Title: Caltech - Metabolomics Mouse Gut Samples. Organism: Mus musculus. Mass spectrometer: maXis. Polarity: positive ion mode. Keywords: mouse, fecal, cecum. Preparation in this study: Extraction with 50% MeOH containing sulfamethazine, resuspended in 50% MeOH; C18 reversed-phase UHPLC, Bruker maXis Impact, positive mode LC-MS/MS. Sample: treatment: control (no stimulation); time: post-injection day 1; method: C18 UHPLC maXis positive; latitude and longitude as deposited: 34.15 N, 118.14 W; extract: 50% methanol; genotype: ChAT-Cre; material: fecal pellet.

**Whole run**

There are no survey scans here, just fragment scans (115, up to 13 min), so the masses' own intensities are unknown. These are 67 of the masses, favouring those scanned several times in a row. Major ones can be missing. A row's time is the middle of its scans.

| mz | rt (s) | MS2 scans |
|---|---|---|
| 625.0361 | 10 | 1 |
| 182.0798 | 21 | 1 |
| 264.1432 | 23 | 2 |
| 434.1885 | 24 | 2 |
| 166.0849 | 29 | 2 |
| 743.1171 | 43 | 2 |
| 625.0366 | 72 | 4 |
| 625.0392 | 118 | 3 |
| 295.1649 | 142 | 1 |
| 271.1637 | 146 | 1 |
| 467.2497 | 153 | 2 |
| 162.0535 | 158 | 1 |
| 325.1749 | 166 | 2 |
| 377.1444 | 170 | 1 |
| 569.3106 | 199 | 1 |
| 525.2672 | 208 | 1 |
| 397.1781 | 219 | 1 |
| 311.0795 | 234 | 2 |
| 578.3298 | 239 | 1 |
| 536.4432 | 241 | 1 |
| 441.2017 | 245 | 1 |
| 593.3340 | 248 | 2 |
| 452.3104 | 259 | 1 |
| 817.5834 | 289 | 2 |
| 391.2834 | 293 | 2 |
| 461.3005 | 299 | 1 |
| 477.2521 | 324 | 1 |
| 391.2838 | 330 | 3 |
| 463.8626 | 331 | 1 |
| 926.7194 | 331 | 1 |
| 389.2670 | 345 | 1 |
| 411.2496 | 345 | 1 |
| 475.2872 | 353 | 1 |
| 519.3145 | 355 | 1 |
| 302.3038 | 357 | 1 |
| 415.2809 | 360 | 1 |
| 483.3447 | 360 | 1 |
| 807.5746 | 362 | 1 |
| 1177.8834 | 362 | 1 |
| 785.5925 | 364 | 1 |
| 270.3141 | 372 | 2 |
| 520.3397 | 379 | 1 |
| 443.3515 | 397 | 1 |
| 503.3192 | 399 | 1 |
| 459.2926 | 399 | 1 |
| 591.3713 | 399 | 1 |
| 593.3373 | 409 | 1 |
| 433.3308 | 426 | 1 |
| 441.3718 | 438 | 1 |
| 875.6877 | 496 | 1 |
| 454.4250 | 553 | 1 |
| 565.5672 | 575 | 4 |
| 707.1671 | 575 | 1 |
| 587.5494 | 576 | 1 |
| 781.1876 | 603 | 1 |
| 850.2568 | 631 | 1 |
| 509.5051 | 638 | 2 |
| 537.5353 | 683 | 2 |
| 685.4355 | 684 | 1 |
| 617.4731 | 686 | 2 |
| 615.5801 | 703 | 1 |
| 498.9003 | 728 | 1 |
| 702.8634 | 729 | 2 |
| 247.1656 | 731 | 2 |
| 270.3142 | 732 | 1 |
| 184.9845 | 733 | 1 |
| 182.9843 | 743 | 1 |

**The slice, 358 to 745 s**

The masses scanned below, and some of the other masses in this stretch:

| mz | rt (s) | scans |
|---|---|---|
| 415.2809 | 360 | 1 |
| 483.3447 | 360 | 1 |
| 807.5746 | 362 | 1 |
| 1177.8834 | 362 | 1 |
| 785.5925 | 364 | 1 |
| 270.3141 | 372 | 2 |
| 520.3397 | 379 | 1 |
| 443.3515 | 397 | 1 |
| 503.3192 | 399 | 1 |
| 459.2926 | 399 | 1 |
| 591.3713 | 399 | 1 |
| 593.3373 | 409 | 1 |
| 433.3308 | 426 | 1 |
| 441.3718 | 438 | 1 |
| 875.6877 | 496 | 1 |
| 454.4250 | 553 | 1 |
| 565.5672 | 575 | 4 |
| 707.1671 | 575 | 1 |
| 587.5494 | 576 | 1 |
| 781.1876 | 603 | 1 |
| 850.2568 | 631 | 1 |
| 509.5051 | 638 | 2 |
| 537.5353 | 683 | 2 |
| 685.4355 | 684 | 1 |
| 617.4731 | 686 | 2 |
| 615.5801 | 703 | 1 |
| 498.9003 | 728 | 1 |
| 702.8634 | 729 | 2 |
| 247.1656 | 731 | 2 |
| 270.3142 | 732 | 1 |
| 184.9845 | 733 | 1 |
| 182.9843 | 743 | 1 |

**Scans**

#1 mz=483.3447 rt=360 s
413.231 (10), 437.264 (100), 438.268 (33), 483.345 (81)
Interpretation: Ion formula probably C29H48NaO4+. Another ion of the same compound would help confirm this. Some main peaks are unassigned, so the spectrum may be mixed.

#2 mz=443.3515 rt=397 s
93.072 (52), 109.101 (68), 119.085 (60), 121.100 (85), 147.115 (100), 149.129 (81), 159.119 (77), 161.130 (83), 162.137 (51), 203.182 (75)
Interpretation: Composition C29H47O3+; not identified further. Some main peaks are unassigned, so the spectrum may be mixed.

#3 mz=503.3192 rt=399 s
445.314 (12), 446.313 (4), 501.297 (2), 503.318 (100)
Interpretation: Ion formula probably C24H48NaO9+.
Ranked candidates for C24H48O9 [M+Na]+: CCCCCCCCCCOCCOCCOCCOCCOCCOCCOCC(=O)O (0.43) | not listed (0.57)
Peak formulas, by exact mass: 503.318 C24H48NaO9+ precursor | 445.314 C24H45O7+

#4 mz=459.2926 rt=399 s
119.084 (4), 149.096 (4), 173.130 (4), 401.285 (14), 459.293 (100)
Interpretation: Ion formula probably C22H44NaO8+. This scan alone may not settle the call.
Peak formulas, by exact mass: 459.293 C22H44NaO8+ precursor | 149.096 C10H13O+ | 119.084 C9H11+

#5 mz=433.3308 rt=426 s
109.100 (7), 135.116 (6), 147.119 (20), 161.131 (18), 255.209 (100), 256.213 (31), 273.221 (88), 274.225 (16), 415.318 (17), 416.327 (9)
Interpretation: [M+H]+ of C27H44O4; a weak lead is Barbourgenin, CC1C2C(CC3C4CCC5CC(O)CCC5(C)C4CCC32C)OC12CCC(CO)CO2 or something close to it.
Peak formulas, by exact mass: 415.318 C27H43O3+ loss of H2O | 273.221 C19H29O+ | 255.209 C19H27+ | 161.131 C12H17+ | 135.116 C10H15+ | 109.100 C8H13+

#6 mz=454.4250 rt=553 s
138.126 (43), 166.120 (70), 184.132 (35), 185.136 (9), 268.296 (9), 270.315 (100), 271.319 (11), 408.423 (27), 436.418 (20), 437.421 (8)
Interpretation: [M+H]+ of C28H55NO3; a weak lead is 10-(octadecylamino)-10-oxodecanoic acid, CCCCCCCCCCCCCCCCCCNC(=O)CCCCCCCCC(=O)O or something close to it. Likely class: Fatty Acyls.
Peak formulas, by exact mass: 270.315 C18H40N+ | 268.296 C18H38N+ | 184.132 C10H18NO2+ | 166.120 C10H16NO+ | 138.126 C9H16N+

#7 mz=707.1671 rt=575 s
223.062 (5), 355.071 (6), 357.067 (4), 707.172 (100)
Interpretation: Reads as siloxane background ion. This scan alone may not settle the call.

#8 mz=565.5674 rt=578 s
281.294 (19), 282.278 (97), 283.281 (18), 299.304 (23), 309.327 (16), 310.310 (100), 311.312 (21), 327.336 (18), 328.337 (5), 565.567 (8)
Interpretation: Likely N-[2-(hexadecanoylamino)ethyl]octadecanamide, CCCCCCCCCCCCCCCCCC(=O)NCCNC(=O)CCCCCCCCCCCCCCC or a close isomer (C36H72N2O2, [M+H]+). Likely class: Fatty Acyls.
Peak formulas, by exact mass: 565.567 C36H73N2O2+ precursor | 327.336 C20H43N2O+ | 310.310 C20H40NO+ | 299.304 C18H39N2O+ | 282.278 C18H36NO+ | 281.294 C18H37N2+

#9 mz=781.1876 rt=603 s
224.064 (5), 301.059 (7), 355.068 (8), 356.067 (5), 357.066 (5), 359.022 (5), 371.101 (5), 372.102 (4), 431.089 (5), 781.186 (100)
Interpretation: Reads as siloxane background ion. This scan alone may not settle the call.

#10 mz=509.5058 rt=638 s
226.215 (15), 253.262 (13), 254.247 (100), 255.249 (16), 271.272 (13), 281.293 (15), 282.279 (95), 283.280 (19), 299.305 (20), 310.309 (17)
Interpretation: [M+H]+ of C32H64N2O2; a weak lead is N-[2-(tetradecanoylamino)ethyl]hexadecanamide, CCCCCCCCCCCCCCCC(=O)NCCNC(=O)CCCCCCCCCCCCC or something close to it. Likely class: Fatty Acyls.
Peak formulas, by exact mass: 310.309 C20H40NO+ | 299.305 C18H39N2O+ | 282.279 C18H36NO+ | 281.293 C18H37N2+ | 271.272 C16H35N2O+ | 254.247 C16H32NO+ | 253.262 C16H33N2+ | 226.215 C14H28NO+

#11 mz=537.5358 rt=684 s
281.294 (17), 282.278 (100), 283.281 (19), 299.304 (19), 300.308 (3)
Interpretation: [M+H]+ of C34H68N2O2; a weak lead is N-[2-(hexadecanoylamino)ethyl]hexadecanamide, CCCCCCCCCCCCCCCC(=O)NCCNC(=O)CCCCCCCCCCCCCCC or something close to it. Likely class: Fatty Acyls.
Peak formulas, by exact mass: 299.304 C18H39N2O+ | 282.278 C18H36NO+ | 281.294 C18H37N2+

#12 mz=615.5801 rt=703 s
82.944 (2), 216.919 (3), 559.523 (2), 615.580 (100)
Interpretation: Reads as inorganic or metal-containing ion. This scan alone may not settle the call.

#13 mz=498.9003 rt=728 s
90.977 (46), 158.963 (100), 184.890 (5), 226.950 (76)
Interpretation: Reads as salt cluster ion.

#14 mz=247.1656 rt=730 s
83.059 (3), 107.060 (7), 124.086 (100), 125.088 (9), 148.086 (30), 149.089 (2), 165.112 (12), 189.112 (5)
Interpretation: Ion formula probably C12H19N6+.
Peak formulas, by exact mass: 189.112 C10H13N4+ loss of C2H6N2 | 165.112 C8H13N4+ loss of C4H6N2 | 148.086 C8H10N3+ loss of C4H9N3 | 124.086 C6H10N3+ | 107.060 C6H7N2+

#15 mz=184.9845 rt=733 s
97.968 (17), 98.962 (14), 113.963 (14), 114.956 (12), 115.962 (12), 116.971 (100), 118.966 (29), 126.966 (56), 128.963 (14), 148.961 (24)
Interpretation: Reads as inorganic or metal-containing ion.

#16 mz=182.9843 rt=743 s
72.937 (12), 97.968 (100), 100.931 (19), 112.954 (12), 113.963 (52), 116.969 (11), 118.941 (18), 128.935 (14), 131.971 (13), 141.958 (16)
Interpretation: Reads as inorganic or metal-containing ion.

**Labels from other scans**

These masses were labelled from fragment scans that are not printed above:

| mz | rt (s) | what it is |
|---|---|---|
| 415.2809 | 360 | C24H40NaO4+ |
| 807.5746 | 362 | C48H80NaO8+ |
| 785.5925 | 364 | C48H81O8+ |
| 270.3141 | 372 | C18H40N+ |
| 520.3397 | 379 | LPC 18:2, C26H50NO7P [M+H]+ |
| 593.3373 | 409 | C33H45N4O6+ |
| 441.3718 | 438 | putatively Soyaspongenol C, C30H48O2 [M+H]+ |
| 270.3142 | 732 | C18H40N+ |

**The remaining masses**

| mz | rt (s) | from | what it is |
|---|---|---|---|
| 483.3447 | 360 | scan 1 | tentatively C29H48NaO4+ (the spectrum may be mixed) |
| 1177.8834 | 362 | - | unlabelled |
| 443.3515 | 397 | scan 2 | probably C29H47O3+ (the spectrum may be mixed) |
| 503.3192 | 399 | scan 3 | tentatively C24H48NaO9+ |
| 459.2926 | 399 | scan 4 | tentatively C22H44NaO8+ |
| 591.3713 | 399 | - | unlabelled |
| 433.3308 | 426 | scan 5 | tentatively Barbourgenin or an isomer, C27H44O4 [M+H]+ |
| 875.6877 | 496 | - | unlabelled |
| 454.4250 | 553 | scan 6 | tentatively 10-(octadecylamino)-10-oxodecanoic acid or an isomer, C28H55NO3 [M+H]+, usually a lab contaminant |
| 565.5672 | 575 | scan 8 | likely N-[2-(hexadecanoylamino)ethyl]octadecanamide or an isomer, C36H72N2O2 [M+H]+, usually a lab contaminant |
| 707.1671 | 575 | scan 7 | probably a siloxane background ion |
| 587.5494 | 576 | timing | probably [M+Na]+ of the molecule that gives 565.5672 (likely N-[2-(hexadecanoylamino)ethyl]octadecanamide or an isomer), usually a lab contaminant |
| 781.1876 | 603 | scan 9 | probably a siloxane background ion |
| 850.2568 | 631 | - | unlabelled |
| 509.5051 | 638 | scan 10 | tentatively N-[2-(tetradecanoylamino)ethyl]hexadecanamide or an isomer, C32H64N2O2 [M+H]+, usually a lab contaminant |
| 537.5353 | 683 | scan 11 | tentatively N-[2-(hexadecanoylamino)ethyl]hexadecanamide or an isomer, C34H68N2O2 [M+H]+, usually a lab contaminant |
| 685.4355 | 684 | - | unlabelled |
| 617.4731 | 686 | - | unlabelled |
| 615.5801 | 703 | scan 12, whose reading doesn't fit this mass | unlabelled |
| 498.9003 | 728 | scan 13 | probably a salt cluster ion |
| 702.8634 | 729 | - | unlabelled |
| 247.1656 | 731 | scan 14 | tentatively C12H19N6+ |
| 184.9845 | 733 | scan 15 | probably an inorganic or metal-containing ion |
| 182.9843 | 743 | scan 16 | probably an inorganic or metal-containing ion |

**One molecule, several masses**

- At 575 s, 2 masses probably come from one molecule, likely N-[2-(hexadecanoylamino)ethyl]octadecanamide or an isomer (C36H72N2O2), usually a lab contaminant: 565.5672 [M+H]+ and 587.5494 [M+Na]+.